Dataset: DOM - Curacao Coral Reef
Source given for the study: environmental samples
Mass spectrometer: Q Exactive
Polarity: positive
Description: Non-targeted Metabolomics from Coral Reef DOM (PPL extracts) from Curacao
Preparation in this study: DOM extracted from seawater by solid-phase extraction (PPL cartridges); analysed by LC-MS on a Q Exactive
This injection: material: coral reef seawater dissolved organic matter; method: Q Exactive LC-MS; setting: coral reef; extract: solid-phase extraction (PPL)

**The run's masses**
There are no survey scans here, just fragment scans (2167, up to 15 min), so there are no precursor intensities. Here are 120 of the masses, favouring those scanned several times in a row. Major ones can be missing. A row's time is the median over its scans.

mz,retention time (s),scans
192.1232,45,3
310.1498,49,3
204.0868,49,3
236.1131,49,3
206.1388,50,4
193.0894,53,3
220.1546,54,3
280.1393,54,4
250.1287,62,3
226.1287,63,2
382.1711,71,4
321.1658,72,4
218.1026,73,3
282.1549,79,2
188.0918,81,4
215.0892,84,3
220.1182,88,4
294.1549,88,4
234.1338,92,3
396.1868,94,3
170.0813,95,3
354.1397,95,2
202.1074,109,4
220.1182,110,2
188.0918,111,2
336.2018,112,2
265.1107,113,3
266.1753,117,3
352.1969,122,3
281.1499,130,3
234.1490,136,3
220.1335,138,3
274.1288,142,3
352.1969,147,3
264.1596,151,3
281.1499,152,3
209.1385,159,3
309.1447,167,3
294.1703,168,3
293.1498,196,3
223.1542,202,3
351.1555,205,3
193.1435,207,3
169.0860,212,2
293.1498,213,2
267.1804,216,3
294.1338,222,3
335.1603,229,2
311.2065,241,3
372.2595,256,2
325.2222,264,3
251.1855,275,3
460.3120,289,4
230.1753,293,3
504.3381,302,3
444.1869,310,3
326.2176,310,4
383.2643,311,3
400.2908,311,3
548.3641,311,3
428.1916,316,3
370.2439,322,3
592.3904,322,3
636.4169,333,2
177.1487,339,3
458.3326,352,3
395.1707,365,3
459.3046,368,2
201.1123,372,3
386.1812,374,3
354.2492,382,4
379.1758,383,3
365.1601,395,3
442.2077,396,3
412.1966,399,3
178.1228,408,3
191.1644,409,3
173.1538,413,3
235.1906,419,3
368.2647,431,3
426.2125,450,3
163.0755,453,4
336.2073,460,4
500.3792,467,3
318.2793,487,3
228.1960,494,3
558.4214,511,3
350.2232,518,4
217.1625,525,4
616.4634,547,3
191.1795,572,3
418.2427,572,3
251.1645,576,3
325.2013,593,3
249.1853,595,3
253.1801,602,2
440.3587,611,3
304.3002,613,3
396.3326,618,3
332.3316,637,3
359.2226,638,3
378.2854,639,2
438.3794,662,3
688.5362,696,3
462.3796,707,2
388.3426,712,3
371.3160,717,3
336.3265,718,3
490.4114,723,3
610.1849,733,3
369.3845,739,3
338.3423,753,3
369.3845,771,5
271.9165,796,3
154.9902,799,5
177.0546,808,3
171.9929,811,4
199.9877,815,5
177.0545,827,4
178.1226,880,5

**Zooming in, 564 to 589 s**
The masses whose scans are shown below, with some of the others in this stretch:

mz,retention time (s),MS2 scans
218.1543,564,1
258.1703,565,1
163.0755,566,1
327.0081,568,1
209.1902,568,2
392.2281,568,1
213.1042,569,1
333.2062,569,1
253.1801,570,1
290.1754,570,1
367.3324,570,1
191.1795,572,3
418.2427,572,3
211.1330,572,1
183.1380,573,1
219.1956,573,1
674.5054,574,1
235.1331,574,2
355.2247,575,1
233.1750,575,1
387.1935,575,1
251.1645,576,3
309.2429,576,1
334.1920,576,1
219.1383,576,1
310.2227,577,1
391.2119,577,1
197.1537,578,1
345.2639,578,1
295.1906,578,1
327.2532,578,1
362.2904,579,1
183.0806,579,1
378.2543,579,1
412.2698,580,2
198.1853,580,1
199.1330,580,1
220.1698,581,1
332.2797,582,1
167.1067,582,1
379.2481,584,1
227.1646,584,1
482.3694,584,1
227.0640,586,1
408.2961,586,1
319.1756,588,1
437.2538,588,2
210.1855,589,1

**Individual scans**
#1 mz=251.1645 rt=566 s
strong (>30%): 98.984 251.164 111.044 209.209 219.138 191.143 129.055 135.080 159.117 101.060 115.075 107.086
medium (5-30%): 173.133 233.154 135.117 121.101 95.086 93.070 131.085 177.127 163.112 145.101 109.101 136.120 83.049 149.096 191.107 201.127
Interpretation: Ion formula C15H23O3+; adduct and structure open. Estimated probability 0.99.
Fragment ions:
- 83.049 C5H7O+ (loss of C10H16O2)
- 93.070 C7H9+ (loss of C8H14O3)
- 95.086 C7H11+ (loss of C8H12O3)
- 101.060 C5H9O2+ (loss of C10H14O)
- 107.086 C8H11+ (loss of C7H12O3)
- 109.101 C8H13+ (loss of C7H10O3)
- 111.044 C6H7O2+ (loss of C9H16O)
- 115.075 C6H11O2+ (loss of C9H12O)
- 121.101 C9H13+ (loss of C6H10O3)
- 129.055 C6H9O3+ (loss of C9H14)
- 131.085 C10H11+ (loss of C5H12O3)
- 135.080 C9H11O+ (loss of C6H12O2)
- 135.117 C10H15+ (loss of C5H8O3)
- 145.101 C11H13+ (loss of C4H10O3)
- 149.096 C10H13O+ (loss of C5H10O2)
- 159.117 C12H15+ (loss of C3H8O3)
- 163.112 C11H15O+ (loss of C4H8O2)
- 173.133 C13H17+ (loss of C2H6O3)
- 177.127 C12H17O+ (loss of C3H6O2)
- 191.107 C12H15O2+ (loss of C3H8O)
- 191.143 C13H19O+ (loss of C2H4O2)
- 201.127 C14H17O+
- 219.138 C14H19O2+ (loss of CH4O)
- 233.154 C15H21O2+ (loss of H2O)
- 251.164 precursor

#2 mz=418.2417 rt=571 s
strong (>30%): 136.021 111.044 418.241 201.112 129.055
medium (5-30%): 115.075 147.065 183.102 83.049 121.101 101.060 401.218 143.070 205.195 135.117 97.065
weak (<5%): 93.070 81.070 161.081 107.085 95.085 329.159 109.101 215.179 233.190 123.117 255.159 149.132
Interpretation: Ion C20H36NO8+, likely [M+NH4]+ of C20H32O8; structure open. Estimated probability 0.90.
Fragment ions:
- 81.070 C6H9+
- 83.049 C5H7O+
- 93.070 C7H9+
- 97.065 C6H9O+
- 101.060 C5H9O2+
- 107.085 C8H11+
- 111.044 C6H7O2+
- 115.075 C6H11O2+
- 121.101 C9H13+
- 129.055 C6H9O3+
- 135.117 C10H15+
- 143.070 C7H11O3+
- 147.065 C6H11O4+
- 161.081 C7H13O4+
- 183.102 C10H15O3+
- 201.112 C10H17O4+
- 205.195 C15H25+
- 401.218 C20H33O8+ (loss of NH3)
- 418.241 precursor

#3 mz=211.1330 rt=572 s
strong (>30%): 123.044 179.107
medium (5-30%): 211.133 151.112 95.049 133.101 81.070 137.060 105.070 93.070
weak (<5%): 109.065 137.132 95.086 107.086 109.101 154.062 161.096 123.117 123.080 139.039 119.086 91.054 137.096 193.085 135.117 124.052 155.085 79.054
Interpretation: Ion C12H19O3+, likely [M+H]+ of C12H18O3; structure open. Estimated probability 0.83.
Fragment ions:
- 81.070 C6H9+ (loss of C6H10O3)
- 93.070 C7H9+ (loss of C5H10O3)
- 95.049 C6H7O+ (loss of C6H12O2)
- 95.086 C7H11+ (loss of C5H8O3)
- 105.070 C8H9+ (loss of C4H10O3)
- 109.065 C7H9O+ (loss of C5H10O2)
- 123.044 C7H7O2+ (loss of C5H12O)
- 133.101 C10H13+ (loss of C2H6O3)
- 137.060 C8H9O2+ (loss of C4H10O)
- 137.132 C10H17+ (loss of C2H2O3)
- 151.112 C10H15O+ (loss of C2H4O2)
- 179.107 C11H15O2+ (loss of CH4O)
- 211.133 precursor

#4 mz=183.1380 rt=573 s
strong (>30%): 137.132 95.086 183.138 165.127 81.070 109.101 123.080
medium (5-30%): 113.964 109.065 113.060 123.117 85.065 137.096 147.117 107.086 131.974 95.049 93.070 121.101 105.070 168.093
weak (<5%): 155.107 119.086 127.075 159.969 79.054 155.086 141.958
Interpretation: Ion C11H19O2+, likely [M+H]+ of C11H18O2; structure open. Estimated probability 0.86.
Fragment ions:
- 81.070 C6H9+ (loss of C5H10O2)
- 85.065 C5H9O+ (loss of C6H10O)
- 93.070 C7H9+ (loss of C4H10O2)
- 95.049 C6H7O+ (loss of C5H12O)
- 95.086 C7H11+ (loss of C4H8O2)
- 105.070 C8H9+
- 107.086 C8H11+ (loss of C3H8O2)
- 109.065 C7H9O+ (loss of C4H10O)
- 109.101 C8H13+ (loss of C3H6O2)
- 113.060 C6H9O2+ (loss of C5H10)
- 119.086 C9H11+
- 121.101 C9H13+ (loss of C2H6O2)
- 123.080 C8H11O+ (loss of C3H8O)
- 123.117 C9H15+ (loss of C2H4O2)
- 127.075 C7H11O2+ (loss of C4H8)
- 137.096 C9H13O+ (loss of C2H6O)
- 137.132 C10H17+ (loss of CH2O2)
- 147.117 C11H15+ (loss of 2 H2O)
- 155.107 C9H15O2+ (loss of C2H4)
- 165.127 C11H17O+ (loss of H2O)
- 183.138 precursor

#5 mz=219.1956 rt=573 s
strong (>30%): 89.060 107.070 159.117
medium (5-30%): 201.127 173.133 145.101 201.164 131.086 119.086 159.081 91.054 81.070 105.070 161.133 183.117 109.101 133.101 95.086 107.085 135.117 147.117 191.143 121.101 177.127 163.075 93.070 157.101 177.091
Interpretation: Ion C12H27O3+, likely [M+H]+ of C12H26O3; structure open.

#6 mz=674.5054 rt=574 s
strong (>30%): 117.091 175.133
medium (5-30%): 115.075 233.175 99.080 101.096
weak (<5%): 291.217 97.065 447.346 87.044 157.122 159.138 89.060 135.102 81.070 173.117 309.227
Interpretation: [M+NH4]+ of C33H68O12, probably PPG (11), CC(O)COC(C)COC(C)COC(C)COC(C)COC(C)COC(C)COC(C)COC(C)COC(C)COC(C)CO. Estimated probability 0.71. Likely class: Organooxygen compounds.
Ranked candidates for C33H68O12 [M+NH4]+:
- PPG (11), CC(O)COC(C)COC(C)COC(C)COC(C)COC(C)COC(C)COC(C)COC(C)COC(C)COC(C)CO: 0.71
- none of these: 0.29
Fragment ions:
- 99.080 C6H11O+
- 101.096 C6H13O+
- 115.075 C6H11O2+
- 117.091 C6H13O2+
- 175.133 C9H19O3+
- 233.175 C12H25O4+

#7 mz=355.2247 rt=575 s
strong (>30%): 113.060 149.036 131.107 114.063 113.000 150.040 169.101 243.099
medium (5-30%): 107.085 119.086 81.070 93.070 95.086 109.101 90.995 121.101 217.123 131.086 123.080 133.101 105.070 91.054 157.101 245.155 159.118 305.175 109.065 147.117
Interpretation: Ion formula probably C21H32NaO3+. Estimated probability 0.66.
Ranked candidates for C21H32O3 [M+Na]+:
- oxymetholone, CC12CC(=CO)C(=O)CC1CCC1C2CCC2(C)C1CCC2(C)O: 0.24
- Alfaxalone, CC(=O)C1CCC2C3CCC4CC(O)CCC4(C)C3C(=O)CC12C: 0.06
- 17alpha-hydroxypregnenolone, CC(=O)C1(O)CCC2C3CC=C4CC(O)CCC4(C)C3CCC21C: 0.04
- none of these: 0.66
Fragment ions:
- 81.070 C6H9+
- 91.054 C7H7+
- 93.070 C7H9+
- 95.086 C7H11+
- 105.070 C8H9+
- 107.085 C8H11+
- 109.065 C7H9O+
- 109.101 C8H13+
- 113.060 C6H9O2+
- 119.086 C9H11+
- 121.101 C9H13+
- 123.080 C8H11O+
- 131.086 C10H11+
- 131.107 C7H15O2+
- 133.101 C10H13+
- 147.117 C11H15+
- 157.101 C12H13+ (loss of C9H19NaO3)
- 159.118 C12H15+ (loss of C9H17NaO3)
- 169.101 C13H13+
- 217.123 C14H17O2+ (loss of C7H15NaO)
- 243.099 C13H16NaO3+ (loss of C8H16)

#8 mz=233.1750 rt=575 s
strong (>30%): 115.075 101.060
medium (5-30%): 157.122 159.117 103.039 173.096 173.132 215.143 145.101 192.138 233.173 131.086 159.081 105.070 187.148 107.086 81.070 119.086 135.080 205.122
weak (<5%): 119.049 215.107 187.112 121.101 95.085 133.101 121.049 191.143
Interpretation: Ion C12H25O4+, likely [M+H]+ of C12H24O4; structure open. Estimated probability 0.87.
Fragment ions:
- 81.070 C6H9+
- 95.085 C7H11+
- 101.060 C5H9O2+ (loss of C7H16O2)
- 103.039 C4H7O3+ (loss of C8H18O)
- 105.070 C8H9+
- 107.086 C8H11+
- 115.075 C6H11O2+ (loss of C6H14O2)
- 119.086 C9H11+
- 121.101 C9H13+
- 131.086 C10H11+
- 133.101 C10H13+
- 135.080 C9H11O+
- 145.101 C11H13+
- 157.122 C9H17O2+ (loss of C3H8O2)
- 233.173 precursor

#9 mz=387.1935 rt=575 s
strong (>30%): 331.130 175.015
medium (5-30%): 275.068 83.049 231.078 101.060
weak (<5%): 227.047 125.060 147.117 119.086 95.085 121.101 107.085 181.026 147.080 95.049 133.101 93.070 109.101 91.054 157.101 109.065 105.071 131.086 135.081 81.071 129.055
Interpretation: Ion formula probably C21H27N2O5+.

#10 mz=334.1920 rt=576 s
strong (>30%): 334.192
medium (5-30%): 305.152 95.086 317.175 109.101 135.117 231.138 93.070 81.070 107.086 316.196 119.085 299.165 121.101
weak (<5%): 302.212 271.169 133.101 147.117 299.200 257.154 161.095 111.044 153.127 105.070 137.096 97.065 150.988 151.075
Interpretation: Small ions: 153.127 C10H17O+, 147.117 C11H15+, 137.096 C9H13O+, 135.117 C10H15+, 133.101 C10H13+, 121.101 C9H13+, 119.085 C9H11+, 111.044 C6H7O2+, 109.101 C8H13+, 107.086 C8H11+, 105.070 C8H9+, 97.065 C6H9O+, 95.086 C7H11+, 93.070 C7H9+, 81.070 C6H9+. No confident formula. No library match.

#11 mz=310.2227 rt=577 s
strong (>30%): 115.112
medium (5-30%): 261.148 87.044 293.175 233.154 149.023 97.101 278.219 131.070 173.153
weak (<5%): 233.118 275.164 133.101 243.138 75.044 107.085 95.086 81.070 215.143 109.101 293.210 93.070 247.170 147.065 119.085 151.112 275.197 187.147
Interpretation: Ion formula probably C14H32NO6+. Estimated probability 0.57.
Fragment ions:
- 87.044 C4H7O2+
- 97.101 C7H13+
- 115.112 C7H15O+ (loss of C7H17NO5)
- 131.070 C6H11O3+
- 173.153 C10H21O2+ (loss of C4H11NO4)

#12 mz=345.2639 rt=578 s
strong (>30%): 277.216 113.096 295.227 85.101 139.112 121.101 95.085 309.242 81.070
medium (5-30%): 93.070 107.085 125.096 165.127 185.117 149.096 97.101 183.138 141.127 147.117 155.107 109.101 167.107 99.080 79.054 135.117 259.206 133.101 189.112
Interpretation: Tentatively the lipid FA 18:1;O3 methyl ester (C19H36O5, [M+H]+). Estimated probability 0.54.
Fragment ions:
- 79.054 C6H7+
- 81.070 C6H9+
- 85.101 C6H13+
- 93.070 C7H9+
- 95.085 C7H11+
- 97.101 C7H13+
- 99.080 C6H11O+
- 107.085 C8H11+
- 109.101 C8H13+
- 113.096 C7H13O+
- 121.101 C9H13+
- 125.096 C8H13O+
- 133.101 C10H13+
- 135.117 C10H15+
- 139.112 C9H15O+
- 141.127 C9H17O+
- 147.117 C11H15+
- 149.096 C10H13O+
- 155.107 C9H15O2+ (loss of C10H22O3)
- 165.127 C11H17O+
- 167.107 C10H15O2+
- 183.138 C11H19O2+ (loss of C8H18O3)
- 185.117 C10H17O3+ (loss of C9H20O2)
- 189.112 C9H17O4+ (loss of C10H20O)
- 259.206 C18H27O+
- 277.216 C18H29O2+
- 295.227 C18H31O3+
- 309.242 C19H33O3+ (loss of 2 H2O)

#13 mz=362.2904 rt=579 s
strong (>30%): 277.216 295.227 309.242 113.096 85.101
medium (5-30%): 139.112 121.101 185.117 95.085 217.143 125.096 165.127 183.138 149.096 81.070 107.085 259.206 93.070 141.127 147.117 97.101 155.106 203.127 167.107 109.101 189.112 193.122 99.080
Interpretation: Elutes with scan 12, and the two masses fit one molecule, C19H36O5, as [M+H]+ there and [M+NH4]+ here. Tentatively the lipid FA 18:1;O3 methyl ester (C19H36O5, [M+NH4]+). Estimated probability 0.56.
Fragment ions:
- 81.070 C6H9+
- 85.101 C6H13+
- 93.070 C7H9+
- 95.085 C7H11+
- 97.101 C7H13+
- 99.080 C6H11O+
- 107.085 C8H11+
- 109.101 C8H13+
- 113.096 C7H13O+
- 121.101 C9H13+
- 125.096 C8H13O+
- 139.112 C9H15O+
- 141.127 C9H17O+
- 147.117 C11H15+
- 149.096 C10H13O+
- 155.106 C9H15O2+
- 165.127 C11H17O+
- 167.107 C10H15O2+
- 183.138 C11H19O2+
- 185.117 C10H17O3+
- 189.112 C9H17O4+ (loss of C10H23NO)
- 193.122 C12H17O2+
- 203.127 C10H19O4+ (loss of C9H21NO)
- 217.143 C11H21O4+ (loss of C8H19NO)
- 259.206 C18H27O+
- 277.216 C18H29O2+
- 295.227 C18H31O3+
- 309.242 C19H33O3+ (loss of 2 H2O + NH3)

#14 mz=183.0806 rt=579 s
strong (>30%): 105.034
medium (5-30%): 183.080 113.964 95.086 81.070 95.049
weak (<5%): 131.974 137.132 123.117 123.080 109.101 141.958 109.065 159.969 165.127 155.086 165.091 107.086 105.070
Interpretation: [M+H]+ of C13H10O, probably Benzophenone, O=C(c1ccccc1)c1ccccc1. Estimated probability 0.73. Likely class: Benzene and substituted derivatives.
Ranked candidates for C13H10O [M+H]+:
- Benzophenone, O=C(c1ccccc1)c1ccccc1: 0.73
- C=C1C=CC=C1C(=O)c1ccccc1 (in silico): 0.04
- none of these: 0.23
Fragment ions:
- 95.049 C6H7O+ (loss of C7H4)
- 105.034 C7H5O+ benzoyl
- 183.080 precursor

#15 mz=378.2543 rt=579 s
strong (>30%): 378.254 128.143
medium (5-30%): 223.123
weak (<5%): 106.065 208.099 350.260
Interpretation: Ion C24H32N3O+, likely [M+H]+ of C24H31N3O; structure open. Estimated probability 0.89.
Fragment ions:
- 106.065 C7H8N+
- 128.143 C8H18N+
- 223.123 C15H15N2+ (loss of C9H17NO)
- 378.254 precursor

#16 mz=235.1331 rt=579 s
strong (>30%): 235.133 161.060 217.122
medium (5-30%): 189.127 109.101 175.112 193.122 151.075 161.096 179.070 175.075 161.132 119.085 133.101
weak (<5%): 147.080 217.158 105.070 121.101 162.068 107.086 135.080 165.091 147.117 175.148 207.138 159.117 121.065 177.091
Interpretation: Ion C14H19O3+, likely [M+H]+ of C14H18O3; structure open. Estimated probability 0.71.
Fragment ions:
- 105.070 C8H9+ (loss of C6H10O3)
- 107.086 C8H11+ (loss of C6H8O3)
- 109.101 C8H13+ (loss of C6H6O3)
- 119.085 C9H11+ (loss of C5H8O3)
- 121.065 C8H9O+ (loss of C6H10O2)
- 121.101 C9H13+ (loss of C5H6O3)
- 133.101 C10H13+ (loss of C4H6O3)
- 135.080 C9H11O+ (loss of C5H8O2)
- 147.080 C10H11O+ (loss of C4H8O2)
- 147.117 C11H15+ (loss of C3H4O3)
- 151.075 C9H11O2+ (loss of C5H8O)
- 159.117 C12H15+ (loss of C2H4O3)
- 161.060 C10H9O2+ (loss of C4H10O)
- 161.096 C11H13O+ (loss of C3H6O2)
- 161.132 C12H17+ (loss of C2H2O3)
- 165.091 C10H13O2+ (loss of C4H6O)
- 175.075 C11H11O2+ (loss of C3H8O)
- 175.112 C12H15O+ (loss of C2H4O2)
- 179.070 C10H11O3+ (loss of C4H8)
- 189.127 C13H17O+ (loss of CH2O2)
- 193.122 C12H17O2+ (loss of C2H2O)
- 207.138 C13H19O2+ (loss of CO)
- 217.122 C14H17O2+ (loss of H2O)
- 235.133 precursor

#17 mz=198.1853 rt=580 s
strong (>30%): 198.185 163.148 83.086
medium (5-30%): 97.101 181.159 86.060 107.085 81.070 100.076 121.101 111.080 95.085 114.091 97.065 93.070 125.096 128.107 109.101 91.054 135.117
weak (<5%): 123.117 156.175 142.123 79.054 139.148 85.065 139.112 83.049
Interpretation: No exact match. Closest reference: 3-hydroxylauric acid, CCCCCCCCCC(O)CC(=O)O ([M+H-H2O]+ 199.1693), shifted by -0.9840 (+HN -O). That gives C12H24NO+. Probably O replaced by NH (such as acid to amide); the site is not known.
Fragment ions:
- 79.054 C6H7+
- 81.070 C6H9+ (loss of C6H15NO)
- 83.049 C5H7O+ (loss of C7H17N)
- 83.086 C6H11+ (loss of C6H13NO)
- 85.065 C5H9O+ (loss of C7H15N)
- 86.060 C4H8NO+ (loss of C8H16)
- 93.070 C7H9+
- 95.085 C7H11+ (loss of C5H13NO)
- 97.065 C6H9O+ (loss of C6H15N)
- 97.101 C7H13+ (loss of C5H11NO)
- 100.076 C5H10NO+ (loss of C7H14)
- 107.085 C8H11+
- 109.101 C8H13+ (loss of C4H11NO)
- 111.080 C7H11O+ (loss of C5H13N)
- 114.091 C6H12NO+ (loss of C6H12)
- 121.101 C9H13+
- 123.117 C9H15+ (loss of C3H9NO)
- 125.096 C8H13O+ (loss of C4H11N)
- 128.107 C7H14NO+ (loss of C5H10)
- 135.117 C10H15+
- 139.112 C9H15O+ (loss of C3H9N)
- 139.148 C10H19+ (loss of C2H5NO)
- 142.123 C8H16NO+ (loss of C4H8)
- 163.148 C12H19+ (loss of H2O + NH3)
- 181.159 C12H21O+ (loss of NH3)
- 198.185 precursor

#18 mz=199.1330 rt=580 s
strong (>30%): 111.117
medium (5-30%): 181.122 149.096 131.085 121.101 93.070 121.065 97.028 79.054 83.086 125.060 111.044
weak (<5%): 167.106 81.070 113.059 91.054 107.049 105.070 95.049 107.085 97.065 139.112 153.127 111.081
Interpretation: Ion formula C11H19O3+; adduct and structure open. Estimated probability 1.00.
Fragment ions:
- 79.054 C6H7+ (loss of C5H12O3)
- 83.086 C6H11+ (loss of C5H8O3)
- 93.070 C7H9+ (loss of C4H10O3)
- 97.028 C5H5O2+ (loss of C6H14O)
- 111.044 C6H7O2+ (loss of C5H12O)
- 111.117 C8H15+ (loss of C3H4O3)
- 121.065 C8H9O+
- 121.101 C9H13+ (loss of C2H6O3)
- 125.060 C7H9O2+ (loss of C4H10O)
- 131.085 C10H11+
- 149.096 C10H13O+
- 167.106 C10H15O2+ (loss of CH4O)
- 181.122 C11H17O2+ (loss of H2O)

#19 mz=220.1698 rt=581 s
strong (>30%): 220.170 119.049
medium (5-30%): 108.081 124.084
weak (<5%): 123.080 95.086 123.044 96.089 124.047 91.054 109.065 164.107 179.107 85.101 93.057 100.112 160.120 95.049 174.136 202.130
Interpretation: Ion C14H22NO+, likely [M+H]+ of C14H21NO; structure open. Estimated probability 0.94. Likely class: Benzene and substituted derivatives.
Fragment ions:
- 95.086 C7H11+ (loss of C7H11NO)
- 108.081 C7H10N+ (loss of C7H12O)
- 119.049 C8H7O+ (loss of C6H15N)
- 123.080 C8H11O+ (loss of C6H11N)
- 220.170 precursor

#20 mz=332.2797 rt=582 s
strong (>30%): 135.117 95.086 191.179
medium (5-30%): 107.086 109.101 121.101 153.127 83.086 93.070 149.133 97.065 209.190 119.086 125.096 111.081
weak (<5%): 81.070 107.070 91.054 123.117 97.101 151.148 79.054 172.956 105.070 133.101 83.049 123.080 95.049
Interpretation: Ion C18H38NO4+, likely [M+NH4]+ of C18H34O4; structure open. Estimated probability 0.89.
Ranked candidates for C18H34O4 [M+NH4]+:
- CC(C)CC(C)(C#CC(C)(CC(C)C)OCCO)OCCO: 0.29
- none of these: 0.71
Fragment ions:
- 81.070 C6H9+
- 83.086 C6H11+
- 93.070 C7H9+
- 95.086 C7H11+
- 97.065 C6H9O+
- 107.086 C8H11+
- 109.101 C8H13+
- 111.081 C7H11O+
- 119.086 C9H11+
- 121.101 C9H13+
- 125.096 C8H13O+
- 135.117 C10H15+
- 149.133 C11H17+
- 153.127 C10H17O+

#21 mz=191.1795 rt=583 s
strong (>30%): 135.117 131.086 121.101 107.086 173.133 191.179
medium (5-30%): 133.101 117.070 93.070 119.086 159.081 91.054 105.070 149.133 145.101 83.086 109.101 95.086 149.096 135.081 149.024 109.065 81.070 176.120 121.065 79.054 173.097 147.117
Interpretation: Ion formula C14H23+; adduct and structure open. May be an in-source fragment. Estimated probability 1.00.
Fragment ions:
- 79.054 C6H7+ (loss of C8H16)
- 81.070 C6H9+ (loss of C8H14)
- 83.086 C6H11+ (loss of C8H12)
- 91.054 C7H7+ (loss of C7H16)
- 93.070 C7H9+ (loss of C7H14)
- 95.086 C7H11+ (loss of C7H12)
- 105.070 C8H9+ (loss of C6H14)
- 107.086 C8H11+ (loss of C6H12)
- 109.101 C8H13+ (loss of C6H10)
- 119.086 C9H11+ (loss of C5H12)
- 121.101 C9H13+ (loss of C5H10)
- 133.101 C10H13+ (loss of C4H10)
- 135.117 C10H15+ (loss of C4H8)
- 147.117 C11H15+ (loss of C3H8)
- 149.133 C11H17+ (loss of C3H6)
- 191.179 precursor

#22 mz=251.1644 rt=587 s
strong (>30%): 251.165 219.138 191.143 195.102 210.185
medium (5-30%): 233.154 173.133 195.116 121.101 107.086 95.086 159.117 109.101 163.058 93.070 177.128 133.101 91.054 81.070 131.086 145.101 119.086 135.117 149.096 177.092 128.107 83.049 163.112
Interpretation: Ion formula C15H23O3+; adduct and structure open. Estimated probability 1.00.
Fragment ions:
- 81.070 C6H9+ (loss of C9H14O3)
- 83.049 C5H7O+ (loss of C10H16O2)
- 91.054 C7H7+ (loss of C8H16O3)
- 93.070 C7H9+ (loss of C8H14O3)
- 95.086 C7H11+ (loss of C8H12O3)
- 107.086 C8H11+ (loss of C7H12O3)
- 109.101 C8H13+ (loss of C7H10O3)
- 119.086 C9H11+ (loss of C6H12O3)
- 121.101 C9H13+ (loss of C6H10O3)
- 131.086 C10H11+ (loss of C5H12O3)
- 133.101 C10H13+ (loss of C5H10O3)
- 135.117 C10H15+ (loss of C5H8O3)
- 145.101 C11H13+ (loss of C4H10O3)
- 149.096 C10H13O+ (loss of C5H10O2)
- 159.117 C12H15+ (loss of C3H8O3)
- 163.112 C11H15O+ (loss of C4H8O2)
- 173.133 C13H17+ (loss of C2H6O3)
- 177.092 C11H13O2+ (loss of C4H10O)
- 177.128 C12H17O+ (loss of C3H6O2)
- 191.143 C13H19O+ (loss of C2H4O2)
- 195.102 C11H15O3+ (loss of C4H8)
- 219.138 C14H19O2+ (loss of CH4O)
- 233.154 C15H21O2+ (loss of H2O)
- 251.165 precursor

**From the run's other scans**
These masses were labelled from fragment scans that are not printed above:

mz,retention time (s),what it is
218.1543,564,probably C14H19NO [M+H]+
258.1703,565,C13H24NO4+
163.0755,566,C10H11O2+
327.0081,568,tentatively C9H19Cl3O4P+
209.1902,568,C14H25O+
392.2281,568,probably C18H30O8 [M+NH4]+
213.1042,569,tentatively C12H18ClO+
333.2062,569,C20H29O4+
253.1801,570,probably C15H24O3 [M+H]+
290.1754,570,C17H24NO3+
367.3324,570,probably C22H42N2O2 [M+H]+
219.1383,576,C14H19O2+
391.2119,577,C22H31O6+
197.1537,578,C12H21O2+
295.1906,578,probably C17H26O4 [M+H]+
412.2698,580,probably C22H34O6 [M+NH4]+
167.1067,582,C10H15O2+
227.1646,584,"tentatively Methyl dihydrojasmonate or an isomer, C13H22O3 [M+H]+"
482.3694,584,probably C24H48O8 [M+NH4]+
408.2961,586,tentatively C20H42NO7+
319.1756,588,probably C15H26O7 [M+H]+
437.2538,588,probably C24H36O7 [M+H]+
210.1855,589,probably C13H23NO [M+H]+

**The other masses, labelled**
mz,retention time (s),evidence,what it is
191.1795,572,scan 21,C14H23+
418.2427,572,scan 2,probably C20H32O8 [M+NH4]+
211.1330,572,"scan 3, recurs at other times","probably C12H18O3 [M+H]+ (perhaps background, or a peak's tail)"
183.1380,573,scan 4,probably C11H18O2 [M+H]+
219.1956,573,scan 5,probably C12H26O3 [M+H]+
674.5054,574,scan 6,"likely PPG (11), C33H68O12 [M+NH4]+, usually a lab contaminant"
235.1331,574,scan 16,probably C14H18O3 [M+H]+
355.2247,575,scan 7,tentatively C21H32NaO3+
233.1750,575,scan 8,probably C12H24O4 [M+H]+
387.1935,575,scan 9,tentatively C21H27N2O5+
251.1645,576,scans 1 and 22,C15H23O3+
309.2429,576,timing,probably [M+H-2H2O]+ of the molecule that gives 345.2639 (tentatively FA 18:1;O3 methyl ester)
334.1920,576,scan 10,unassigned
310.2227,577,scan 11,tentatively C14H32NO6+
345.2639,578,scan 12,"tentatively FA 18:1;O3 methyl ester, C19H36O5 [M+H]+"
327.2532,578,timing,probably [M+H-H2O]+ of the molecule that gives 345.2639 (tentatively FA 18:1;O3 methyl ester)
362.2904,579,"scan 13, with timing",probably [M+NH4]+ of the molecule that gives 345.2639 (tentatively FA 18:1;O3 methyl ester)
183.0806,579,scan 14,"likely Benzophenone, C13H10O [M+H]+, usually a lab contaminant"
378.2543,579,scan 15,probably C24H31N3O [M+H]+
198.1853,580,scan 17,C12H24NO+
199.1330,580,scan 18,C11H19O3+
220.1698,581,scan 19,probably C14H21NO [M+H]+
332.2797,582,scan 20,probably C18H34O4 [M+NH4]+
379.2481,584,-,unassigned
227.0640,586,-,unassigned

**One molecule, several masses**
- At 578 s, 4 masses probably come from one molecule, tentatively FA 18:1;O3 methyl ester (C19H36O5): 345.2639 [M+H]+, 362.2904 [M+NH4]+, 327.2532 [M+H-H2O]+ and 309.2429 [M+H-2H2O]+.